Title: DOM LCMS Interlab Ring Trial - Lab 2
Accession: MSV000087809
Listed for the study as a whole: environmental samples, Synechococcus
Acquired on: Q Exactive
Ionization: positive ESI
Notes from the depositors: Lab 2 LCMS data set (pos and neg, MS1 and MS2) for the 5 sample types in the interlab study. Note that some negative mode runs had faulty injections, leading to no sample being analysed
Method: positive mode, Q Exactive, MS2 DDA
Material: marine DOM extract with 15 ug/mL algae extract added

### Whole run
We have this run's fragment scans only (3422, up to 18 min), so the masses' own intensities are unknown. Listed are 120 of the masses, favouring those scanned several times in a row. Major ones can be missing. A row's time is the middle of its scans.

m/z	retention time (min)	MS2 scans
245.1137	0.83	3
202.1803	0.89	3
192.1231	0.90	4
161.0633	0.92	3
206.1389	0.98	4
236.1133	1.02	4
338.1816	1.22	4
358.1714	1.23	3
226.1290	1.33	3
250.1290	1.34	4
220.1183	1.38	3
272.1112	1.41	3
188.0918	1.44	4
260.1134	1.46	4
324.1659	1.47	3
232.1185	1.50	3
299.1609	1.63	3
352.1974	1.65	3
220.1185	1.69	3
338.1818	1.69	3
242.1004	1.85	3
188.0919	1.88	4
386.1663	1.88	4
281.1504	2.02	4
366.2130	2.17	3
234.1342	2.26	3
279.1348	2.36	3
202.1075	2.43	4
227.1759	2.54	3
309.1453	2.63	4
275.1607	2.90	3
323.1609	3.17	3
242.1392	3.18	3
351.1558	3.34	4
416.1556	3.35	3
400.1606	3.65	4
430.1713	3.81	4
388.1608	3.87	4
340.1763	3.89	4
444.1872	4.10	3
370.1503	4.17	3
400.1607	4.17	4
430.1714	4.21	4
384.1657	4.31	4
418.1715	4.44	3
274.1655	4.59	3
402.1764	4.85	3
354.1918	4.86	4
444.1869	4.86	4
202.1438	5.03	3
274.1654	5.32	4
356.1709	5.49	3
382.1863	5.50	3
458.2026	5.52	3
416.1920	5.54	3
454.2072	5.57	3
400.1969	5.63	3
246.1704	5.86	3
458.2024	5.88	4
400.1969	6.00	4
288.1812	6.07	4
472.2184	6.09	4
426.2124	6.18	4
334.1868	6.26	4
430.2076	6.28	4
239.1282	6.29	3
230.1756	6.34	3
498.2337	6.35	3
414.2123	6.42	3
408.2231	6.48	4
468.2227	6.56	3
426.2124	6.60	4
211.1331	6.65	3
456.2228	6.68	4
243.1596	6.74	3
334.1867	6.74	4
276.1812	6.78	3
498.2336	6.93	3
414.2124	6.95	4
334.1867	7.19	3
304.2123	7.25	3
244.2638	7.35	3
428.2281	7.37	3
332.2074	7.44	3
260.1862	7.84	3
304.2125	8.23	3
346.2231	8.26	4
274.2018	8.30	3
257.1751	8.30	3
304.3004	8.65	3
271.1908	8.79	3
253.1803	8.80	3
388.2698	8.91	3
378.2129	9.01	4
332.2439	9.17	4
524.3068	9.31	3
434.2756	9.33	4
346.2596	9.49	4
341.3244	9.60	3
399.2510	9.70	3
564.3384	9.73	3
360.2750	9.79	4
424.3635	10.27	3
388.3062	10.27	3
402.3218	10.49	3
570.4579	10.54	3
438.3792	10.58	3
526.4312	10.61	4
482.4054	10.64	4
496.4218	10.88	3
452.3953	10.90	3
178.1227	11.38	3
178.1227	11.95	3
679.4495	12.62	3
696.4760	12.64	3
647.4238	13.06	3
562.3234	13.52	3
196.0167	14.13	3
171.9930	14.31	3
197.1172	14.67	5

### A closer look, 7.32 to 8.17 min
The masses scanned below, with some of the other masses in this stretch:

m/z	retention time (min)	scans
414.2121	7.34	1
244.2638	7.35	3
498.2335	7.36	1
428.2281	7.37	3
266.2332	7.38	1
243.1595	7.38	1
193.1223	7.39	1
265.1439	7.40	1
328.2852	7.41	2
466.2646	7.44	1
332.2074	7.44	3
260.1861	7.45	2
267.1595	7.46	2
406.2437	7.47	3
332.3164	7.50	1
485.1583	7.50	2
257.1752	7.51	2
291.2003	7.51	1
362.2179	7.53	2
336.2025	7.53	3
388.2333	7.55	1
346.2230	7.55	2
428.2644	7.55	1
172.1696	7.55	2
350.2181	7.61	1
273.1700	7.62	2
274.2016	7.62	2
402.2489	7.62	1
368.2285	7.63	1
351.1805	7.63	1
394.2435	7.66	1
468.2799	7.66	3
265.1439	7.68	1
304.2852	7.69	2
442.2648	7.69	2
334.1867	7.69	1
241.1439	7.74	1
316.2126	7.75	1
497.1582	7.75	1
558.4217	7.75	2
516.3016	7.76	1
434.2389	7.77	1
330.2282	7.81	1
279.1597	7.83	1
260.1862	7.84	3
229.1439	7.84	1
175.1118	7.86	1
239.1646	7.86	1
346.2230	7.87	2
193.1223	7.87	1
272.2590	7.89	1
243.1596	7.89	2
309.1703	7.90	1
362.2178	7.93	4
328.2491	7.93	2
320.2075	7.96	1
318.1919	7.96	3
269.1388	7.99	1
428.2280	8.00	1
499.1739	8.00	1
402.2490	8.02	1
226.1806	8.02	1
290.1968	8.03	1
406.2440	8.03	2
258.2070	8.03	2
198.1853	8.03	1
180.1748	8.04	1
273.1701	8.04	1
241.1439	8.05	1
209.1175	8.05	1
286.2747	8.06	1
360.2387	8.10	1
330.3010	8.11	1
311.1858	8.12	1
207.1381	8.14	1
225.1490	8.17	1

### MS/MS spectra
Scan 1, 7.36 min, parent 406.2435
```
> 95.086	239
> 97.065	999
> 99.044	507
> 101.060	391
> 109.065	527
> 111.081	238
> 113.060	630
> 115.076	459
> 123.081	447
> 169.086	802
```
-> C19H36NO8+; most likely C19H32O8 as [M+NH4]+. No structure assigned. (p = 0.90).
Peak assignments: 95.086 C7H11+; 97.065 C6H9O+; 99.044 C5H7O2+; 101.060 C5H9O2+; 109.065 C7H9O+; 111.081 C7H11O+; 113.060 C6H9O2+; 115.076 C6H11O2+; 169.086 C9H13O3+

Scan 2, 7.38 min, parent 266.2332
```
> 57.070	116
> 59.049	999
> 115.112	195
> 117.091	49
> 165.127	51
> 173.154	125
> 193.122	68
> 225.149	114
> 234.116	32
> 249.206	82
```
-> C13H32NO4+; most likely C13H28O4 as [M+NH4]+. No structure assigned. (p = 1.00).
Peak assignments: 57.070 C4H9+; 59.049 C3H7O+; 115.112 C7H15O+; 117.091 C6H13O2+; 173.154 C10H21O2+; 249.206 C13H29O4+ loss of NH3

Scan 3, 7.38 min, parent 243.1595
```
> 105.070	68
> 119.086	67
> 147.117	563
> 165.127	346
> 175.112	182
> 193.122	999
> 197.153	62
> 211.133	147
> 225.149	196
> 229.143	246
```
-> The ion is C13H23O4+. (p = 1.00).
Peak assignments: 105.070 C8H9+; 119.086 C9H11+; 147.117 C11H15+; 165.127 C11H17O+ loss of C2H6O3; 175.112 C12H15O+; 193.122 C12H17O2+; 197.153 C12H21O2+ loss of CH2O2; 211.133 C12H19O3+ loss of CH4O; 225.149 C13H21O3+ loss of H2O; 229.143 C12H21O4+ loss of CH2

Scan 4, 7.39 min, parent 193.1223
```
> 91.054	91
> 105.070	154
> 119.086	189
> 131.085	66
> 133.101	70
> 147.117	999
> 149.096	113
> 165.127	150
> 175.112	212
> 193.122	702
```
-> The ion is C12H17O2+. (p = 1.00).
Peak assignments: 91.054 C7H7+; 105.070 C8H9+ loss of C4H8O2; 119.086 C9H11+ loss of C3H6O2; 131.085 C10H11+ loss of C2H6O2; 133.101 C10H13+ loss of C2H4O2; 147.117 C11H15+ loss of CH2O2; 149.096 C10H13O+ loss of C2H4O; 165.127 C11H17O+ loss of CO; 175.112 C12H15O+ loss of H2O; 193.122 precursor

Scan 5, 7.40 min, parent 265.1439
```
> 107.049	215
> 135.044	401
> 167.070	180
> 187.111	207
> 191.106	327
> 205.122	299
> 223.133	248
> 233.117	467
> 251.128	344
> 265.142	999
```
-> The ion is C15H21O4+. (p = 1.00).
Peak assignments: 107.049 C7H7O+; 135.044 C8H7O2+; 167.070 C9H11O3+ loss of C6H10O; 187.111 C13H15O+ loss of C2H6O3; 191.106 C12H15O2+ loss of C3H6O2; 205.122 C13H17O2+ loss of C2H4O2; 223.133 C13H19O3+ loss of C2H2O; 233.117 C14H17O3+ loss of CH4O; 251.128 C14H19O4+ loss of CH2; 265.142 precursor

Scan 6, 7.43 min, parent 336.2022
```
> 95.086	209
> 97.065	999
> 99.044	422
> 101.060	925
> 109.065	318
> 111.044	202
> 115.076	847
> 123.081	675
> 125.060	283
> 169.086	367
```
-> C15H30NO7+; most likely C15H26O7 as [M+NH4]+. No structure assigned. (p = 0.89).
Peak assignments: 95.086 C7H11+; 97.065 C6H9O+; 99.044 C5H7O2+; 101.060 C5H9O2+; 109.065 C7H9O+; 111.044 C6H7O2+; 115.076 C6H11O2+; 125.060 C7H9O2+; 169.086 C9H13O3+

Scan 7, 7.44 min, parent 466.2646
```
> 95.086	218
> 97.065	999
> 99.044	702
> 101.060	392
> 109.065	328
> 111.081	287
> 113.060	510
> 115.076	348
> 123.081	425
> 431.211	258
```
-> C21H40NO10+; most likely C21H36O10 as [M+NH4]+. No structure assigned. (p = 0.88).
Peak assignments: 95.086 C7H11+; 97.065 C6H9O+; 99.044 C5H7O2+; 101.060 C5H9O2+; 109.065 C7H9O+; 111.081 C7H11O+; 113.060 C6H9O2+; 115.076 C6H11O2+

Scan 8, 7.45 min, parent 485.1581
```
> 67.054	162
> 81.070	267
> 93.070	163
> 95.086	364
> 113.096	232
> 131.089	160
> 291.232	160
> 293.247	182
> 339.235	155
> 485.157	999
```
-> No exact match. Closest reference: syringaresinol, COc1cc(C2OCC3C(c4cc(OC)c(O)c(OC)c4)OCC23)cc(OC)c1O ([M+K]+ 457.1259), shifted by +28.0313 (+C2H4). (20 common, 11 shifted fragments) So [M+K]+ of C24H30O8. The scaffold is a hypothesis.
Peak assignments: 67.054 C5H7+; 81.070 C6H9+; 93.070 C7H9+; 95.086 C7H11+; 113.096 C7H13O+; 485.157 precursor

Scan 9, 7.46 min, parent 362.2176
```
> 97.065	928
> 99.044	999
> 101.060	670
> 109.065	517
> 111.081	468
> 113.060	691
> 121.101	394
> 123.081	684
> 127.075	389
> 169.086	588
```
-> The ion is C17H32NO7+. (p = 0.98).
Peak assignments: 97.065 C6H9O+; 99.044 C5H7O2+; 101.060 C5H9O2+; 109.065 C7H9O+; 111.081 C7H11O+; 113.060 C6H9O2+; 127.075 C7H11O2+; 169.086 C9H13O3+

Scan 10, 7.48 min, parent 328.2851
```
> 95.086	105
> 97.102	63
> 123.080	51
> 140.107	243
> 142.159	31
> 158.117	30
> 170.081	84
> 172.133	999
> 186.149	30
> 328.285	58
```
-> The ion is C19H38NO3+. (p = 0.99).
Peak assignments: 95.086 C7H11+; 97.102 C7H13+; 140.107 C8H14NO+; 172.133 C9H18NO2+; 328.285 precursor

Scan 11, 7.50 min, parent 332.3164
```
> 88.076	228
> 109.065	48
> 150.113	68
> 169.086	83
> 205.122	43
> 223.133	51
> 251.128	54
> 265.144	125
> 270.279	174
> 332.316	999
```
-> C19H42NO3+; most likely C19H41NO3 as [M+H]+. No structure assigned. (p = 0.82).
Peak assignments: 88.076 C4H10NO+; 109.065 C7H9O+; 150.113 C6H16NO3+; 270.279 C17H36NO+ loss of C2H6O2; 332.316 precursor

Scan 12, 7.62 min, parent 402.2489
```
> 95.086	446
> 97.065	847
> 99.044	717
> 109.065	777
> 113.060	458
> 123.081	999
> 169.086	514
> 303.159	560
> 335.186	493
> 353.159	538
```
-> Tentative composition C20H36NO7+. Another ion of the same compound would help confirm this. (p = 0.79).
Peak assignments: 95.086 C7H11+; 97.065 C6H9O+; 99.044 C5H7O2+; 109.065 C7H9O+; 113.060 C6H9O2+; 169.086 C9H13O3+; 303.159 C18H23O4+; 335.186 C19H27O5+

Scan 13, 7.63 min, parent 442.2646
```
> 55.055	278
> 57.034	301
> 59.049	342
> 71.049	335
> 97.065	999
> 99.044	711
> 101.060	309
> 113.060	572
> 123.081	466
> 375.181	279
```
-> C19H40NO10+; most likely C19H36O10 as [M+NH4]+. No structure assigned. (p = 0.83).
Peak assignments: 55.055 C4H7+; 57.034 C3H5O+; 59.049 C3H7O+; 71.049 C4H7O+; 97.065 C6H9O+; 99.044 C5H7O2+; 101.060 C5H9O2+; 113.060 C6H9O2+

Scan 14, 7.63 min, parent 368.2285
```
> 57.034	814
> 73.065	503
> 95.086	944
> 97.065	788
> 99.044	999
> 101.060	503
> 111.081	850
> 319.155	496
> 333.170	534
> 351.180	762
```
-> Tentative composition C16H34NO8+. (p = 0.53).
Peak assignments: 57.034 C3H5O+; 73.065 C4H9O+; 95.086 C7H11+; 97.065 C6H9O+; 99.044 C5H7O2+; 101.060 C5H9O2+; 111.081 C7H11O+

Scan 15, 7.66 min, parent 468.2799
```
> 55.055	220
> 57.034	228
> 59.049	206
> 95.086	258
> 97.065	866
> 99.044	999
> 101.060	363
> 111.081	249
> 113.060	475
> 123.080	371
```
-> Tentative composition C21H42NO10+. Another ion of the same compound would help confirm this. (p = 0.79).
Peak assignments: 55.055 C4H7+; 57.034 C3H5O+; 59.049 C3H7O+; 95.086 C7H11+; 97.065 C6H9O+; 99.044 C5H7O2+; 101.060 C5H9O2+; 111.081 C7H11O+; 113.060 C6H9O2+

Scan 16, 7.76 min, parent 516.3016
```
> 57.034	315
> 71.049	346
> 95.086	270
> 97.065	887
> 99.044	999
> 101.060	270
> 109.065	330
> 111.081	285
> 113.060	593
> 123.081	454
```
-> By mass alone: 113.060 C6H9O2+, 111.081 C7H11O+, 109.065 C7H9O+, 101.060 C5H9O2+, 99.044 C5H7O2+, 97.065 C6H9O+, 95.086 C7H11+, 71.049 C4H7O+, 57.034 C3H5O+. Tentative formulas, best first: C22H46NO12+, score 0.21; C26H48NO5P2+, score 0.08.

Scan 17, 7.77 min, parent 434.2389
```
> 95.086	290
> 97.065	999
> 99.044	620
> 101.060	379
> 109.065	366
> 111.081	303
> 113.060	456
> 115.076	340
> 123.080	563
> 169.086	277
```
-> Tentative composition C20H36NO9+. (p = 0.62).
Peak assignments: 95.086 C7H11+; 97.065 C6H9O+; 99.044 C5H7O2+; 101.060 C5H9O2+; 109.065 C7H9O+; 111.081 C7H11O+; 113.060 C6H9O2+; 115.076 C6H11O2+; 169.086 C9H13O3+

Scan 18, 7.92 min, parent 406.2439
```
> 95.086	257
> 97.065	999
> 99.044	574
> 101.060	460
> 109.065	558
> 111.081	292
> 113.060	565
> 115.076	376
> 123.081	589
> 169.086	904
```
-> C19H36NO8+; most likely C19H32O8 as [M+NH4]+. No structure assigned. (p = 0.90).
Peak assignments: 95.086 C7H11+; 97.065 C6H9O+; 99.044 C5H7O2+; 101.060 C5H9O2+; 109.065 C7H9O+; 111.081 C7H11O+; 113.060 C6H9O2+; 115.076 C6H11O2+; 169.086 C9H13O3+

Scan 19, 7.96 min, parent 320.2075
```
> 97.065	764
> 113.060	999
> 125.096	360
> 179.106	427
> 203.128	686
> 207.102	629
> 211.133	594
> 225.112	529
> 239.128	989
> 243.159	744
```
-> C15H30NO6+; most likely C15H26O6 as [M+NH4]+. No structure assigned. (p = 0.99).
Peak assignments: 97.065 C6H9O+; 113.060 C6H9O2+; 125.096 C8H13O+; 203.128 C10H19O4+; 207.102 C12H15O3+; 211.133 C12H19O3+; 225.112 C12H17O4+; 239.128 C13H19O4+; 243.159 C13H23O4+ loss of C2H7NO2

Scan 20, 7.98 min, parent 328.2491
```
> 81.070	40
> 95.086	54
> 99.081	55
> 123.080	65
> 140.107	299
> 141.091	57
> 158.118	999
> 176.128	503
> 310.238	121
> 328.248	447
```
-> Level 3: C18H33NO4 | [M+H]+ | CC(C)CC1NC(=O)CCCCCCCC(C)OC(=O)CC1O or isomer.
Peak assignments: 140.107 C8H14NO+; 158.118 C8H16NO2+; 176.128 C8H18NO3+; 310.238 C18H32NO3+ loss of H2O; 328.248 precursor

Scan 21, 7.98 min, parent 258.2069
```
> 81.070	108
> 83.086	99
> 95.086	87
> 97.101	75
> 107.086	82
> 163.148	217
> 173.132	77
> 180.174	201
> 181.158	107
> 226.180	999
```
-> C14H28NO3+; most likely C14H27NO3 as [M+H]+. No structure assigned. (p = 0.99).
Peak assignments: 81.070 C6H9+; 83.086 C6H11+; 95.086 C7H11+; 97.101 C7H13+; 107.086 C8H11+; 163.148 C12H19+; 173.132 C13H17+; 180.174 C12H22N+ loss of C2H6O3; 181.158 C12H21O+ loss of C2H7NO2; 226.180 C13H24NO2+ loss of CH4O
Possible structures for C14H27NO3 [M+H]+ (probability): COC(=O)CCCCCCCCCCCC(N)=O (in silico): 0.09; 14-amino-14-oxotetradecanoic acid, NC(=O)CCCCCCCCCCCCC(=O)O (in silico): 0.03; other: 0.88

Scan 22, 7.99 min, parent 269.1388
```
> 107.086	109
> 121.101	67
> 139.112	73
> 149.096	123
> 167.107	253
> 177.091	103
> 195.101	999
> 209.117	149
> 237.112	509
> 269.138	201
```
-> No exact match. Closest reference: Methyl jasmonate, CCC=CCC1C(=O)CCC1CC(=O)OC ([M+H]+ 225.1485), shifted by +43.9898 (+CO2). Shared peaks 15, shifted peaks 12. That gives C14H20O5 ([M+H]+). The formula is firmer than the structure.
Peak assignments: 107.086 C8H11+; 149.096 C10H13O+; 167.107 C10H15O2+; 177.091 C11H13O2+ loss of C3H8O3; 195.101 C11H15O3+ loss of C3H6O2; 209.117 C12H17O3+ loss of C2H4O2; 237.112 C13H17O4+ loss of CH4O; 269.138 precursor

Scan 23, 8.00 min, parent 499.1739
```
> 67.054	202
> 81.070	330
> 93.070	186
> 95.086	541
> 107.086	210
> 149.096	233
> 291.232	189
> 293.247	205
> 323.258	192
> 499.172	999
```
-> Best formula C25H32O8 as [M+K]+; not identified further.
Peak assignments: 67.054 C5H7+; 81.070 C6H9+; 93.070 C7H9+; 95.086 C7H11+; 107.086 C8H11+; 149.096 C10H13O+; 499.172 precursor

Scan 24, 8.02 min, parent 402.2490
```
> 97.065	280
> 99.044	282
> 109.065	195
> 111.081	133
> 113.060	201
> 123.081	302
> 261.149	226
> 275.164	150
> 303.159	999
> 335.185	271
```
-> C20H36NO7+; most likely C20H32O7 as [M+NH4]+. No structure assigned. (p = 0.96).
Peak assignments: 97.065 C6H9O+; 99.044 C5H7O2+; 109.065 C7H9O+; 111.081 C7H11O+; 113.060 C6H9O2+; 275.164 C17H23O3+; 303.159 C18H23O4+; 335.185 C19H27O5+

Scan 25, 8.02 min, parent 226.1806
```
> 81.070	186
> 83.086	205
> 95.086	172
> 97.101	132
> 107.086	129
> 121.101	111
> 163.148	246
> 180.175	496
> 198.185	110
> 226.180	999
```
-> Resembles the [M+H-H2O]+ spectrum of FA 13:1;O2 (m/z 227.1642); the precursor differs by +HN -O. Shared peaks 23, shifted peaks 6. Ion formula C13H24NO2+. Most simply O replaced by NH (such as acid to amide), position undetermined. The scaffold is a hypothesis.
Peak assignments: 81.070 C6H9+; 83.086 C6H11+; 95.086 C7H11+; 97.101 C7H13+; 107.086 C8H11+; 163.148 C12H19+ loss of CH5NO2; 180.175 C12H22N+ loss of CH2O2; 226.180 precursor

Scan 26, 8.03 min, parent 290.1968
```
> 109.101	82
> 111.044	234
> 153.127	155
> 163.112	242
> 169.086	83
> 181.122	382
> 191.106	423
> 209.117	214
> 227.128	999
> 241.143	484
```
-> Level 3: related to the [M+NH4]+ ion of 4-Oxododecanedioic acid, O=C(O)CCCCCCCC(=O)CCC(=O)O, with +C2H4 (+28.0313 Da). (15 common, 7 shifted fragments) Ion C14H28NO5+, neutral C14H24O5. The formula is firmer than the structure.
Peak assignments: 109.101 C8H13+; 111.044 C6H7O2+; 153.127 C10H17O+; 163.112 C11H15O+; 181.122 C11H17O2+; 191.106 C12H15O2+; 209.117 C12H17O3+; 227.128 C12H19O4+

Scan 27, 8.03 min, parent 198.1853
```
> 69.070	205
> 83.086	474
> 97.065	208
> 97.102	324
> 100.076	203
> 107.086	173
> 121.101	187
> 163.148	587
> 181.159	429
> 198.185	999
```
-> The ion is C12H24NO+. (p = 1.00).
Peak assignments: 69.070 C5H9+; 83.086 C6H11+; 97.065 C6H9O+; 97.102 C7H13+; 100.076 C5H10NO+ loss of C7H14; 107.086 C8H11+; 163.148 C12H19+ loss of H2O + NH3; 181.159 C12H21O+ loss of NH3; 198.185 precursor

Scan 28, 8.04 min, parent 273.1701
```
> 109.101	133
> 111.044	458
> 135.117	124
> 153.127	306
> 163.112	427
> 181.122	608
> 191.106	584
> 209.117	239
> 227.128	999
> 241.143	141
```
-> Elutes with scan 26, and together they fit one molecule, C14H24O5, as [M+NH4]+ there and [M+H]+ here. The ion is then C14H25O5+.
Peak assignments: 109.101 C8H13+; 111.044 C6H7O2+; 135.117 C10H15+; 153.127 C10H17O+; 163.112 C11H15O+; 181.122 C11H17O2+ loss of C3H8O3; 191.106 C12H15O2+; 209.117 C12H17O3+; 227.128 C12H19O4+ loss of C2H6O; 241.143 C13H21O4+ loss of CH4O

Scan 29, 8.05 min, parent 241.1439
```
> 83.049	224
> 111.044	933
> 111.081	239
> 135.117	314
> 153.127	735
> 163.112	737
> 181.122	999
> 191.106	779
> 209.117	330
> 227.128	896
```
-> The ion is C13H21O4+. (p = 0.99).
Peak assignments: 83.049 C5H7O+; 111.044 C6H7O2+; 111.081 C7H11O+; 135.117 C10H15+; 153.127 C10H17O+ loss of C3H4O3; 163.112 C11H15O+ loss of C2H6O3; 181.122 C11H17O2+ loss of C2H4O2; 191.106 C12H15O2+; 209.117 C12H17O3+ loss of CH4O; 227.128 C12H19O4+ loss of CH2

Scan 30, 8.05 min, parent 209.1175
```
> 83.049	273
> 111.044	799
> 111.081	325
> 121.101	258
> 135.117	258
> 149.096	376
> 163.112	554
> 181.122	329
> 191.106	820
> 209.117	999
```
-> The ion is C12H17O3+. (p = 1.00).
Peak assignments: 83.049 C5H7O+; 111.044 C6H7O2+ loss of C6H10O; 111.081 C7H11O+ loss of C5H6O2; 135.117 C10H15+ loss of C2H2O3; 149.096 C10H13O+ loss of C2H4O2; 163.112 C11H15O+ loss of CH2O2; 181.122 C11H17O2+ loss of CO; 191.106 C12H15O2+ loss of H2O; 209.117 precursor

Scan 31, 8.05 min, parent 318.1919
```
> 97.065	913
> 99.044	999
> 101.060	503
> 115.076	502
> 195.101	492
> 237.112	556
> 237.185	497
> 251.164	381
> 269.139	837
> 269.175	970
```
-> Tentative composition C15H28NO6+. (p = 0.81).
Peak assignments: 97.065 C6H9O+; 99.044 C5H7O2+; 101.060 C5H9O2+; 115.076 C6H11O2+; 237.112 C13H17O4+; 269.139 C14H21O5+

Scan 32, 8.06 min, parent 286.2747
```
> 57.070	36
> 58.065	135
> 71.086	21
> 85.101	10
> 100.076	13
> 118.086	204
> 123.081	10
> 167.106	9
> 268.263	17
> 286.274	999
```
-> The ion is C17H36NO2+. (p = 1.00).
Peak assignments: 57.070 C4H9+; 58.065 C3H8N+; 71.086 C5H11+; 85.101 C6H13+; 100.076 C5H10NO+; 118.086 C5H12NO2+; 268.263 C17H34NO+ loss of H2O; 286.274 precursor
Possible structures for C17H36NO2 [M]+ (probability): 2-carboxyethyl-dodecyl-dimethylazanium, CCCCCCCCCCCC[N+](C)(C)CCC(=O)O: 0.43; other: 0.57

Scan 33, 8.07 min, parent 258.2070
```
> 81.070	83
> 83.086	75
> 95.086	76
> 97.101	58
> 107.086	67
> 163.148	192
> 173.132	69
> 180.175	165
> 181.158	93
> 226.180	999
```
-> C14H28NO3+; most likely C14H27NO3 as [M+H]+. No structure assigned. (p = 0.99).
Peak assignments: 81.070 C6H9+; 83.086 C6H11+; 95.086 C7H11+; 97.101 C7H13+; 107.086 C8H11+; 163.148 C12H19+; 173.132 C13H17+; 180.175 C12H22N+ loss of C2H6O3; 181.158 C12H21O+ loss of C2H7NO2; 226.180 C13H24NO2+ loss of CH4O
Possible structures for C14H27NO3 [M+H]+ (probability): COC(=O)CCCCCCCCCCCC(N)=O (in silico): 0.09; 14-amino-14-oxotetradecanoic acid, NC(=O)CCCCCCCCCCCCC(=O)O (in silico): 0.03; other: 0.88

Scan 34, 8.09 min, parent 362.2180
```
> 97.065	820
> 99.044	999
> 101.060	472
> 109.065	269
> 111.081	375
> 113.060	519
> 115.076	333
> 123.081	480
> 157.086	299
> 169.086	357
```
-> C17H32NO7+; most likely C17H28O7 as [M+NH4]+. No structure assigned. (p = 0.85).
Peak assignments: 97.065 C6H9O+; 99.044 C5H7O2+; 101.060 C5H9O2+; 109.065 C7H9O+; 111.081 C7H11O+; 113.060 C6H9O2+; 115.076 C6H11O2+; 157.086 C8H13O3+; 169.086 C9H13O3+

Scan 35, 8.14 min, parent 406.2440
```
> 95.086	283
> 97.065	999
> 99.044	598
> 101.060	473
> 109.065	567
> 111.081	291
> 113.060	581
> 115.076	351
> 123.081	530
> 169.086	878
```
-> The ion is C19H36NO8+. (p = 0.91).
Peak assignments: 95.086 C7H11+; 97.065 C6H9O+; 99.044 C5H7O2+; 101.060 C5H9O2+; 109.065 C7H9O+; 111.081 C7H11O+; 113.060 C6H9O2+; 115.076 C6H11O2+; 169.086 C9H13O3+

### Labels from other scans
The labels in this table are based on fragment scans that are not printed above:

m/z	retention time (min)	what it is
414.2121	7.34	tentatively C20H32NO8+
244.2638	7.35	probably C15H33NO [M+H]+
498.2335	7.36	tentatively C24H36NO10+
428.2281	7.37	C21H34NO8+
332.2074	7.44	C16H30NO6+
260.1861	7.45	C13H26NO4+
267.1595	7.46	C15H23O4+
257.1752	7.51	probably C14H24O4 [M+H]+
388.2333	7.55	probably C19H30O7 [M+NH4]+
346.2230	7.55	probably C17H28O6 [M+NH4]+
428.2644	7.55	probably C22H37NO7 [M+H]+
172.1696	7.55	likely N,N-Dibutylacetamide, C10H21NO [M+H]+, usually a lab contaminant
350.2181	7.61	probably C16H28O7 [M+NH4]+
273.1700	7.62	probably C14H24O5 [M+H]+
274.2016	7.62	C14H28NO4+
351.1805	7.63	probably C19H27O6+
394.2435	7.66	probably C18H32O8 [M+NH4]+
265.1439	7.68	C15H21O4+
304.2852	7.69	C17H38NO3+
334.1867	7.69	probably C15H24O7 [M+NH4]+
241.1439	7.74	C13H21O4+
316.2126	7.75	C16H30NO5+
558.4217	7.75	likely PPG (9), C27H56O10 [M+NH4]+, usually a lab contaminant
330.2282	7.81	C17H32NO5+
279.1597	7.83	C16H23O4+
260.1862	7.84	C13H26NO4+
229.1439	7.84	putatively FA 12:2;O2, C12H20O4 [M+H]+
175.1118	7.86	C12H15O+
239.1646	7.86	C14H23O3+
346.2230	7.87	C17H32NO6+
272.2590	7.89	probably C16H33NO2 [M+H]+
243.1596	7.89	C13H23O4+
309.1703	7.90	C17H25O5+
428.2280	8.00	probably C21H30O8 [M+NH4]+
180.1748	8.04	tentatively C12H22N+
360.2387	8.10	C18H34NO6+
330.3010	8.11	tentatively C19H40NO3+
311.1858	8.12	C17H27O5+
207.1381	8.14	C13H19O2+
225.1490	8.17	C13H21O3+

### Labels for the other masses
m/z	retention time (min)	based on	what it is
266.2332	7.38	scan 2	probably C13H28O4 [M+NH4]+
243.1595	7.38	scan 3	C13H23O4+
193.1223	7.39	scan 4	C12H17O2+
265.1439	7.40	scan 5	C15H21O4+
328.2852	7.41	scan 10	C19H38NO3+
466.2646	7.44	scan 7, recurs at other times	probably C21H36O10 [M+NH4]+ (perhaps background, or a peak's tail)
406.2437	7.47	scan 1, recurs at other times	probably C19H32O8 [M+NH4]+ (perhaps background, or a peak's tail)
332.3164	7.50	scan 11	probably C19H41NO3 [M+H]+
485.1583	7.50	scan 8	probably C24H30O8 [M+K]+
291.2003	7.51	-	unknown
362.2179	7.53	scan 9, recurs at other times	C17H32NO7+ (perhaps background, or a peak's tail)
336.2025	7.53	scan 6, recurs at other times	probably C15H26O7 [M+NH4]+ (perhaps background, or a peak's tail)
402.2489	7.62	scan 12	tentatively C20H36NO7+
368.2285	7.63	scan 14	tentatively C16H34NO8+
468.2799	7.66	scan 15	tentatively C21H42NO10+
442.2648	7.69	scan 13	probably C19H36O10 [M+NH4]+
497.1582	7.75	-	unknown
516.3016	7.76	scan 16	unknown
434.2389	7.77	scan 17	tentatively C20H36NO9+
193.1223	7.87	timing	probably [M+H-2H2O]+ of the molecule that gives 229.1439 (putatively FA 12:2;O2)
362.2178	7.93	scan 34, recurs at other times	probably C17H28O7 [M+NH4]+ (perhaps background, or a peak's tail)
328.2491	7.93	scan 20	tentatively CC(C)CC1NC(=O)CCCCCCCC(C)OC(=O)CC1O or an isomer, C18H33NO4 [M+H]+
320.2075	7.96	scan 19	probably C15H26O6 [M+NH4]+
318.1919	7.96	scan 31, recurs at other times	tentatively C15H28NO6+ (perhaps background, or a peak's tail)
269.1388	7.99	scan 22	probably C14H20O5 [M+H]+
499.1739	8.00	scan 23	probably C25H32O8 [M+K]+
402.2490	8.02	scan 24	probably C20H32O7 [M+NH4]+
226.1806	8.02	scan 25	C13H24NO2+
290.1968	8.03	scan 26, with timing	probably [M+NH4]+ of the molecule that gives 273.1701 (C14H24O5)
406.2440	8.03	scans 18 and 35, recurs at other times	probably C19H32O8 [M+NH4]+ (perhaps background, or a peak's tail)
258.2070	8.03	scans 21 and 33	probably C14H27NO3 [M+H]+
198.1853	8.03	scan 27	C12H24NO+
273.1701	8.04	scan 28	probably C14H24O5 [M+H]+
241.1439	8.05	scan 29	C13H21O4+
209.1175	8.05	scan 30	C12H17O3+
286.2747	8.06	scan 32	C17H36NO2+

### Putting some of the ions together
- At 7.84 min, 2 masses probably come from one molecule, putatively FA 12:2;O2 (C12H20O4): 229.1439 [M+H]+ and 193.1223 [M+H-2H2O]+.
- At 8.04 min, 2 masses probably come from one molecule, C14H24O5: 273.1701 [M+H]+ and 290.1968 [M+NH4]+.